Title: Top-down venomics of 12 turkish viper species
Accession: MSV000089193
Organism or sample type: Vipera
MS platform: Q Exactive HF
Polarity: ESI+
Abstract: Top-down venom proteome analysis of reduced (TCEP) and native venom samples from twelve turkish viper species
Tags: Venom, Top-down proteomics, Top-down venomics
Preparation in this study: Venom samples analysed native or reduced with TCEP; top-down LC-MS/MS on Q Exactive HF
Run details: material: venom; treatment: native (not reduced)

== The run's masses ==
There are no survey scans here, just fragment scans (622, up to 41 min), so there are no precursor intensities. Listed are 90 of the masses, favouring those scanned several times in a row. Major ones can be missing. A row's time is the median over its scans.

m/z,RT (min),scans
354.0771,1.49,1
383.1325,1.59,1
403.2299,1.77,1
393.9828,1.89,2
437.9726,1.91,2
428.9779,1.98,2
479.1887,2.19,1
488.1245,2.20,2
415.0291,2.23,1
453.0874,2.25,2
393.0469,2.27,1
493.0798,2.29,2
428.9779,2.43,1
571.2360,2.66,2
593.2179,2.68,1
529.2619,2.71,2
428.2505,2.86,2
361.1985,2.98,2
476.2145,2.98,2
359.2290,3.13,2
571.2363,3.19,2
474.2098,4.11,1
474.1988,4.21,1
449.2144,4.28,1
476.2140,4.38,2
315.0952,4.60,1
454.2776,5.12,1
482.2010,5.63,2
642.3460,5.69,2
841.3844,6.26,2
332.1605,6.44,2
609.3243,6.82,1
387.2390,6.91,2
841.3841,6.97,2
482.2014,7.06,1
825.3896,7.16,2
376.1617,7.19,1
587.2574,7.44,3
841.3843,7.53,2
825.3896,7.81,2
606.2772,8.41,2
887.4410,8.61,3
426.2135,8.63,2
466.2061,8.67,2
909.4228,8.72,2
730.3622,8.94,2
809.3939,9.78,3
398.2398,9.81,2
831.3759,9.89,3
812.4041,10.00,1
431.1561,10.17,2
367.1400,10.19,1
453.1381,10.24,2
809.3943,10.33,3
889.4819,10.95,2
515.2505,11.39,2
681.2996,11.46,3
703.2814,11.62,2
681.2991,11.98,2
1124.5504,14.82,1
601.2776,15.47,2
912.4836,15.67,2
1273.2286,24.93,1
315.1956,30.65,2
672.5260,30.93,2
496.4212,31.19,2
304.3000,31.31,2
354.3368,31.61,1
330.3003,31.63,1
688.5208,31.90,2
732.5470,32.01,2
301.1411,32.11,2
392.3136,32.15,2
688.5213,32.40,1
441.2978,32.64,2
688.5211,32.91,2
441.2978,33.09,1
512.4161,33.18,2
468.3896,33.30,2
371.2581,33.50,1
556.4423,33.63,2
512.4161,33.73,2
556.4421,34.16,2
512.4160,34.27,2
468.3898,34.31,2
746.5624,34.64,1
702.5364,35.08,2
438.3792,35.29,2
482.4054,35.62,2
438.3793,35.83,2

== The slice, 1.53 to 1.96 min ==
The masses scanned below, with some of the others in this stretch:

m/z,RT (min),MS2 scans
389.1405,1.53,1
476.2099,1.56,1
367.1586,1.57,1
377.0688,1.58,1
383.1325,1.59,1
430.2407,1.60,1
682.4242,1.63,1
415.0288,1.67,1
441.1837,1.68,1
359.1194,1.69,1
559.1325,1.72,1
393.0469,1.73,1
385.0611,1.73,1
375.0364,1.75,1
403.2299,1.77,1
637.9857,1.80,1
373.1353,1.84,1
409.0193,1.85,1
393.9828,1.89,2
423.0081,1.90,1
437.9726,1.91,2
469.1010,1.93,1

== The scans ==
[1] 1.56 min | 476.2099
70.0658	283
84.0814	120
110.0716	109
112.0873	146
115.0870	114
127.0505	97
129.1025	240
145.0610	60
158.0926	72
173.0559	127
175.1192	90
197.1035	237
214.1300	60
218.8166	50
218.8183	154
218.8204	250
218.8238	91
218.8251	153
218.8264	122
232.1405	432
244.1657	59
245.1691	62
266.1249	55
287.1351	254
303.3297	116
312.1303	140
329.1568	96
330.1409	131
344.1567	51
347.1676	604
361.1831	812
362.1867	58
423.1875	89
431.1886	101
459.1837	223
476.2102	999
C17H30N7O9+; most likely C17H29N7O9 as [M+H]+. No structure assigned. Estimated probability 0.98.
Peak assignments:
70.0658 C4H8N+
84.0814 C5H10N+
110.0716 C5H8N3+
112.0873 C5H10N3+
115.0870 C5H11N2O+
127.0505 C5H7N2O2+
129.1025 C6H13N2O+
145.0610 C5H9N2O3+
158.0926 C6H12N3O2+
173.0559 C6H9N2O4+
175.1192 C6H15N4O2+
214.1300 C8H16N5O2+
232.1405 C8H18N5O3+
244.1657 C11H22N3O3+
312.1303 C11H22NO9+
329.1568 C11H25N2O9+
344.1567 C13H22N5O6+
347.1676 C12H23N6O6+
423.1875 C17H25N7O6+•
459.1837 C17H27N6O9+
476.2102 precursor

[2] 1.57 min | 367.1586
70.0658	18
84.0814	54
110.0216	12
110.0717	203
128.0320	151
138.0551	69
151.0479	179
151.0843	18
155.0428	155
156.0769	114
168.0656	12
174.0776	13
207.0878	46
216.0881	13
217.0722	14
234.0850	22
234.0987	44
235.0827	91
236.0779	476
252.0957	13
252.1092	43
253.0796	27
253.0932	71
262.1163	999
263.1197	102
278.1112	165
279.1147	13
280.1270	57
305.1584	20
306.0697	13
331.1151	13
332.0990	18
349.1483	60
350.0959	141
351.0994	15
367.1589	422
C14H24N4NaO6+; most likely C14H24N4O6 as [M+Na]+. No structure assigned. Estimated probability 0.77.
Peak assignments:
84.0814 C5H10N+
110.0717 C5H8N3+
128.0320 C3H7NNaO3+
138.0551 C7H8NO2+
151.0479 C5H8N2NaO2+
155.0428 C4H8N2NaO3+
156.0769 C6H10N3O2+
234.0987 C9H16NO6+
236.0779 C9H13N2NaO4+•
262.1163 C11H17N3NaO3+
278.1112 C11H17N3NaO4+
280.1270 C11H19N3NaO4+
367.1589 precursor

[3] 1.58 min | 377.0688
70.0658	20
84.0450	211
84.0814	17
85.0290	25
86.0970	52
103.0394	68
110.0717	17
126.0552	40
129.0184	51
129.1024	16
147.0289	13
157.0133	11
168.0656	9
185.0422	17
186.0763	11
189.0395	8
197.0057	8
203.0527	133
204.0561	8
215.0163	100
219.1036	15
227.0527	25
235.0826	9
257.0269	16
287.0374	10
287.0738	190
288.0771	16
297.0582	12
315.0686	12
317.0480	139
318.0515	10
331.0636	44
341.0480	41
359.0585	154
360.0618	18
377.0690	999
Losses from the precursor: H2O to 359.0585, CH2O2 to 331.0636, C2H4O2 to 317.0480, C6H10O5 to 215.0163. Fragments with one fitting formula: 129.1024 C6H13N2O+, 129.0184 C5H5O4+, 126.0552 C6H8NO2+, 110.0717 C5H8N3+, 103.0394 C4H7O3+, 86.0970 C5H12N+, 85.0290 C4H5O2+, 84.0814 C5H10N+, 84.0450 C4H6NO+, 70.0658 C4H8N+. Ranked ion formulas (unconfirmed): C10H13N6O10+ 0.27.

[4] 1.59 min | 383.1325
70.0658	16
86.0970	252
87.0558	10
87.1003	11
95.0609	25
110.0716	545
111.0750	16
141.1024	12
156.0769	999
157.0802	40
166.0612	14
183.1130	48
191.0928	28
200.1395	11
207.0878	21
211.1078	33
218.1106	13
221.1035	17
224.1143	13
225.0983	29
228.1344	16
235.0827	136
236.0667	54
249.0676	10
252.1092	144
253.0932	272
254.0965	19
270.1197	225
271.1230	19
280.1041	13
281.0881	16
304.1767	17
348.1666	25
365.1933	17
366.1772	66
Elutes with scan 2, and together they fit one molecule, C14H24N4O6, as [M+Na]+ there and [M+K]+ here. Going by this scan only: Fragments with one fitting formula: 156.0769 C6H10N3O2+, 110.0716 C5H8N3+, 86.0970 C5H12N+. Ranked ion formulas (unconfirmed): C12H24N4O8P+ 0.13.

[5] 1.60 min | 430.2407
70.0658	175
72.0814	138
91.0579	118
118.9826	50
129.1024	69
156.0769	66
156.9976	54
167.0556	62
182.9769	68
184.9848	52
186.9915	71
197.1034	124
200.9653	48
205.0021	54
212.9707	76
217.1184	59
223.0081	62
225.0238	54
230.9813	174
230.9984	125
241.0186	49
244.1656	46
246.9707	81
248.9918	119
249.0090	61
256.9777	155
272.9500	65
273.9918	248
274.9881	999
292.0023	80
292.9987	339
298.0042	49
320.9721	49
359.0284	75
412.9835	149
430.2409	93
Fragments with one fitting formula: 156.0769 C6H10N3O2+, 129.1024 C6H13N2O+, 72.0814 C4H10N+, 70.0658 C4H8N+.

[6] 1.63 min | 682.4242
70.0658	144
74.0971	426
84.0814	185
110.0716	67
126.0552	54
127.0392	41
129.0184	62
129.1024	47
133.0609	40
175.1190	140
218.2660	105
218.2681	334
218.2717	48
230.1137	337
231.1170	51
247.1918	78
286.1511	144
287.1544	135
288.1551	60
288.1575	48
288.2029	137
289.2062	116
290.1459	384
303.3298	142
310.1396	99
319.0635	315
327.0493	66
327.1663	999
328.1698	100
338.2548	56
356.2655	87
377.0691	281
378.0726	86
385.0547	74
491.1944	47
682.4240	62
Fragments with one fitting formula: 129.0184 C5H5O4+, 126.0552 C6H8NO2+, 110.0716 C5H8N3+, 84.0814 C5H10N+, 74.0971 C4H12N+, 70.0658 C4H8N+.

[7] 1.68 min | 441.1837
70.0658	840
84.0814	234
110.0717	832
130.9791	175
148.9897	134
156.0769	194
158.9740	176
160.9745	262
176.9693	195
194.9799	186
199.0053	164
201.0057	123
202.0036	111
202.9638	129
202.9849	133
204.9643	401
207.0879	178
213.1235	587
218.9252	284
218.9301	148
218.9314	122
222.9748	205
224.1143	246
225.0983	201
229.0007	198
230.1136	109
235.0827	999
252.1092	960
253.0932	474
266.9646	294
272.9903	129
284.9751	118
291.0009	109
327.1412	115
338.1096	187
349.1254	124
Tentative composition C16H25N8O7+. Estimated probability 0.60.
Structure candidates for C16H24N8O7 [M+H]+, most likely first:
NC(=O)CC(NC(=O)C(N)Cc1cnc[nH]1)C(=O)NC(CC(N)=O)C(=O)NCC(=O)O (in silico): 0.04
NC(=O)CC(N)C(=O)NC(Cc1cnc[nH]1)C(=O)NC(CC(N)=O)C(=O)NCC(=O)O (in silico): 0.03
NC(=O)CC(NC(=O)CNC(=O)C(CC(N)=O)NC(=O)C(N)Cc1cnc[nH]1)C(=O)O (in silico): 0.03
other: 0.90
Peak assignments:
70.0658 C4H8N+
84.0814 C5H10N+
110.0717 C5H8N3+
156.0769 C6H10N3O2+
213.1235 C10H17N2O3+
230.1136 C9H16N3O4+
253.0932 C10H13N4O4+
338.1096 C11H14N8O5+•

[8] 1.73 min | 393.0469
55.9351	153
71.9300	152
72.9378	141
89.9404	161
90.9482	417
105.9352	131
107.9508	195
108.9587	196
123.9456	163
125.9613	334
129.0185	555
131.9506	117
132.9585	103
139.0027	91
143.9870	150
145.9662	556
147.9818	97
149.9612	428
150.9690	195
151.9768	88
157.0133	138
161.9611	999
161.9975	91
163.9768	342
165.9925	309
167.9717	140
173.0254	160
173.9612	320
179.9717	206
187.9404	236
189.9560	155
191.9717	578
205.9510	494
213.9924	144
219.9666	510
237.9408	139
Likely inorganic or metal-containing ion. Estimated probability 0.80.

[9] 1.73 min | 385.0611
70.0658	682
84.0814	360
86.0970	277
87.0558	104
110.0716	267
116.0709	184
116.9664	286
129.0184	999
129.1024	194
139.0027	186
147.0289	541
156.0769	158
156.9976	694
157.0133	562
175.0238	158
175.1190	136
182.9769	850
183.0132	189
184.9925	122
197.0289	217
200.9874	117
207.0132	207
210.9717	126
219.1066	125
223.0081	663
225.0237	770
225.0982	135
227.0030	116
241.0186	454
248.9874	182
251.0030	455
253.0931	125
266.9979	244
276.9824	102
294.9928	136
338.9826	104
Losses from the precursor: C6H10O5 to 223.0081. Fragments with one fitting formula: 156.0769 C6H10N3O2+, 129.1024 C6H13N2O+, 129.0184 C5H5O4+, 116.0709 C5H10NO2+, 110.0716 C5H8N3+, 87.0558 C3H7N2O+, 86.0970 C5H12N+, 84.0814 C5H10N+, 70.0658 C4H8N+.

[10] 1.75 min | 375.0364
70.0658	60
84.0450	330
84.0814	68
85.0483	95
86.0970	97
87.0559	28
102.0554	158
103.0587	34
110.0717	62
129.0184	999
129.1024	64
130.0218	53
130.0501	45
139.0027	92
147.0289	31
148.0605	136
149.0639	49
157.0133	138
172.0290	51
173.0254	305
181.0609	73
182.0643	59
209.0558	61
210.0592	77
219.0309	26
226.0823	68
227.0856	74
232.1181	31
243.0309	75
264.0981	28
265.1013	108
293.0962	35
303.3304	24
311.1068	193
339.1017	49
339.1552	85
Fragments with one fitting formula: 129.1024 C6H13N2O+, 129.0184 C5H5O4+, 110.0717 C5H8N3+, 102.0554 C4H8NO2+, 86.0970 C5H12N+, 84.0814 C5H10N+, 84.0450 C4H6NO+, 70.0658 C4H8N+.

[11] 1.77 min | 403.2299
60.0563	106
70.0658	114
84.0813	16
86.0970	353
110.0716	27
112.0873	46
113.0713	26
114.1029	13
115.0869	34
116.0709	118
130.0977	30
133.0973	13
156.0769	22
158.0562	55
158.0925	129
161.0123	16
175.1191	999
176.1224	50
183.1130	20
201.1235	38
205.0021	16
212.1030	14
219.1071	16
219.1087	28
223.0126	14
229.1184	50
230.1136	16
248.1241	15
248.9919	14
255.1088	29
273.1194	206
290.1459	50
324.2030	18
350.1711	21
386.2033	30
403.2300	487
Tentatively Asp-Ile-Arg, CCC(C)C(NC(=O)C(N)CC(=O)O)C(=O)NC(CCCN=C(N)N)C(=O)O or a related isomer (C16H30N6O6, [M+H]+). Estimated probability 0.51. Class: Polypeptides.
Peak assignments:
70.0658 C4H8N+
86.0970 C5H12N+
112.0873 C5H10N3+
116.0709 C5H10NO2+
158.0562 C5H8N3O3+
158.0925 C6H12N3O2+
175.1191 C6H15N4O2+
229.1184 C10H17N2O4+
403.2300 precursor

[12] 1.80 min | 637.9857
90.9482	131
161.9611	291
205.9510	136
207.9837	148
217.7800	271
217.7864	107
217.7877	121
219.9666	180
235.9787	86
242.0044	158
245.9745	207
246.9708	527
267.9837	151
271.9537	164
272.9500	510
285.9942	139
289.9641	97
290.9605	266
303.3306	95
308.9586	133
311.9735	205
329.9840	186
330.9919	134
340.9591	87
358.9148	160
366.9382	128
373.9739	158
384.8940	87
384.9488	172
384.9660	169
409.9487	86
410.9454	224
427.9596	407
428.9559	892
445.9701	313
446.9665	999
Likely inorganic or metal-containing ion. Estimated probability 0.80.

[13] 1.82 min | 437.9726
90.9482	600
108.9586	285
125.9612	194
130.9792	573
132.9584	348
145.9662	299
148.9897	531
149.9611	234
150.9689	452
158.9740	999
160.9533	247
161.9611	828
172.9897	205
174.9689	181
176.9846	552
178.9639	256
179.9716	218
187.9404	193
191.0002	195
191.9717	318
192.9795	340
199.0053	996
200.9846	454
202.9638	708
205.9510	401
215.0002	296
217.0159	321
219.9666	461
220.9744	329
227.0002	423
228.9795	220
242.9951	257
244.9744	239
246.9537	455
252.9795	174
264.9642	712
Likely inorganic or metal-containing ion. Estimated probability 0.80.

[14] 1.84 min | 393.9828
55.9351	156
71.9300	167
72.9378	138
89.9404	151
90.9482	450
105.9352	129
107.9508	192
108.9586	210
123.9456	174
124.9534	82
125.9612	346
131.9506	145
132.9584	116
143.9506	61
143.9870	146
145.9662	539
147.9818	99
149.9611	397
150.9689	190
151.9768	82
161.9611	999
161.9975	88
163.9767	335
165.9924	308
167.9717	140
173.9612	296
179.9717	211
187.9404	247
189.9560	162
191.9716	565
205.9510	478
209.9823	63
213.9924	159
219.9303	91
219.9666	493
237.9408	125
Likely inorganic or metal-containing ion. Estimated probability 0.80.

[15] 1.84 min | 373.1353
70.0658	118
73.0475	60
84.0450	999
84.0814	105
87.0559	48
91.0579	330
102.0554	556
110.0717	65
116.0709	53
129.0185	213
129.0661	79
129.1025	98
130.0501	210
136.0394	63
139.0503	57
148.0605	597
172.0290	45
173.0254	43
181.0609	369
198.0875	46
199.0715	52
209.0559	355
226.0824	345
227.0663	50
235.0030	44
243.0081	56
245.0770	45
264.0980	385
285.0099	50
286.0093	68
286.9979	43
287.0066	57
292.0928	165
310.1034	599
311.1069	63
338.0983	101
C14H21N4O8+; most likely C14H20N4O8 as [M+H]+. No structure assigned. Estimated probability 0.86.
Structure candidates for C14H20N4O8 [M+H]+, most likely first:
NC(=O)CC(NC(=O)C1CCC(=O)N1)C(=O)NC(CCC(=O)O)C(=O)O (in silico): 0.16
other: 0.84
Peak assignments:
70.0658 C4H8N+
84.0450 C4H6NO+
84.0814 C5H10N+
87.0559 C3H7N2O+
102.0554 C4H8NO2+
110.0717 C5H8N3+
116.0709 C5H10NO2+
129.0185 C5H5O4+
129.0661 C5H9N2O2+
129.1025 C6H13N2O+
130.0501 C5H8NO3+
136.0394 C7H6NO2+
139.0503 C6H7N2O2+
148.0605 C5H10NO4+
181.0609 C8H9N2O3+
198.0875 C8H12N3O3+
199.0715 C8H11N2O4+
209.0559 C9H9N2O4+
226.0824 C9H12N3O4+
227.0663 C9H11N2O5+
245.0770 C9H13N2O6+
264.0980 C12H14N3O4+

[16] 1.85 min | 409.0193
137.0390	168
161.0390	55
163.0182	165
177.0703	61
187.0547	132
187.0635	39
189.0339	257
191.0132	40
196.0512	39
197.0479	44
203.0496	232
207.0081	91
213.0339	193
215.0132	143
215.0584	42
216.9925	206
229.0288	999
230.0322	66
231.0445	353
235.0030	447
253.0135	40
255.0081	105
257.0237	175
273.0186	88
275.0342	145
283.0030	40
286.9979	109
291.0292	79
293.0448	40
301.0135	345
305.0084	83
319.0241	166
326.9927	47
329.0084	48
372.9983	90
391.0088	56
Likely metal adduct ion. Estimated probability 0.76.

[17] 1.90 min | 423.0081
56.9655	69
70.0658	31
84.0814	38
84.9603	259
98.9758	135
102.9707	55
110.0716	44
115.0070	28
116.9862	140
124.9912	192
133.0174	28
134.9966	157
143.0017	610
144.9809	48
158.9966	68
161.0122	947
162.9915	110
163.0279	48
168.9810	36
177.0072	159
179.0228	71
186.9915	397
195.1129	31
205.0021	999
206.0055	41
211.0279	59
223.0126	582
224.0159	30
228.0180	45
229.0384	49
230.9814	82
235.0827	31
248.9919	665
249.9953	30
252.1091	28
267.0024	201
Likely metal adduct ion. Estimated probability 0.62.

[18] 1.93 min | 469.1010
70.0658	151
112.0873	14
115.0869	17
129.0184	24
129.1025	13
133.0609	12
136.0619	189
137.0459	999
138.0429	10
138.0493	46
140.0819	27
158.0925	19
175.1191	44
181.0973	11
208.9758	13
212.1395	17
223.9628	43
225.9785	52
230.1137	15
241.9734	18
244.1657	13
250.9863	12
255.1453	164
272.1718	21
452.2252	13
Fragments with one fitting formula: 137.0459 C5H5N4O+, 136.0619 C5H6N5+, 70.0658 C4H8N+.

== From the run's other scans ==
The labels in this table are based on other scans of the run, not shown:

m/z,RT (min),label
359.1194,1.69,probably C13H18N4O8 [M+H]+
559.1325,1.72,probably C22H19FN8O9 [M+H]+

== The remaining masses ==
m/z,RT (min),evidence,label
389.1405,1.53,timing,probably [M+2Na-H]+ of the molecule that gives 367.1586 (C14H24N4O6)
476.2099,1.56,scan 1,probably C17H29N7O9 [M+H]+
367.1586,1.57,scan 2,probably C14H24N4O6 [M+Na]+
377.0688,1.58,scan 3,unassigned
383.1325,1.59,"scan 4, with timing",probably [M+K]+ of the molecule that gives 367.1586 (C14H24N4O6)
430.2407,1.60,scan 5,unassigned
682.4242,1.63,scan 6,unassigned
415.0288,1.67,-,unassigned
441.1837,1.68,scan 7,tentatively C16H25N8O7+
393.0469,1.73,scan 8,probably an inorganic or metal-containing ion
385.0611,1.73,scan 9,unassigned
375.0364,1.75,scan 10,unassigned
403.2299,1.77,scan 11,"tentatively Asp-Ile-Arg or an isomer, C16H30N6O6 [M+H]+"
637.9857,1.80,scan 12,probably an inorganic or metal-containing ion
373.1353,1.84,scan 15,probably C14H20N4O8 [M+H]+
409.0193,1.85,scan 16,probably a metal adduct ion
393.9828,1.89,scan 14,probably an inorganic or metal-containing ion
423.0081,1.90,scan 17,probably a metal adduct ion
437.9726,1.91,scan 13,probably an inorganic or metal-containing ion
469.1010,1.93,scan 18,unassigned

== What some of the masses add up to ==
- At 1.57 min, 3 masses probably come from one molecule, C14H24N4O6: 367.1586 [M+Na]+, 383.1325 [M+K]+ and 389.1405 [M+2Na-H]+.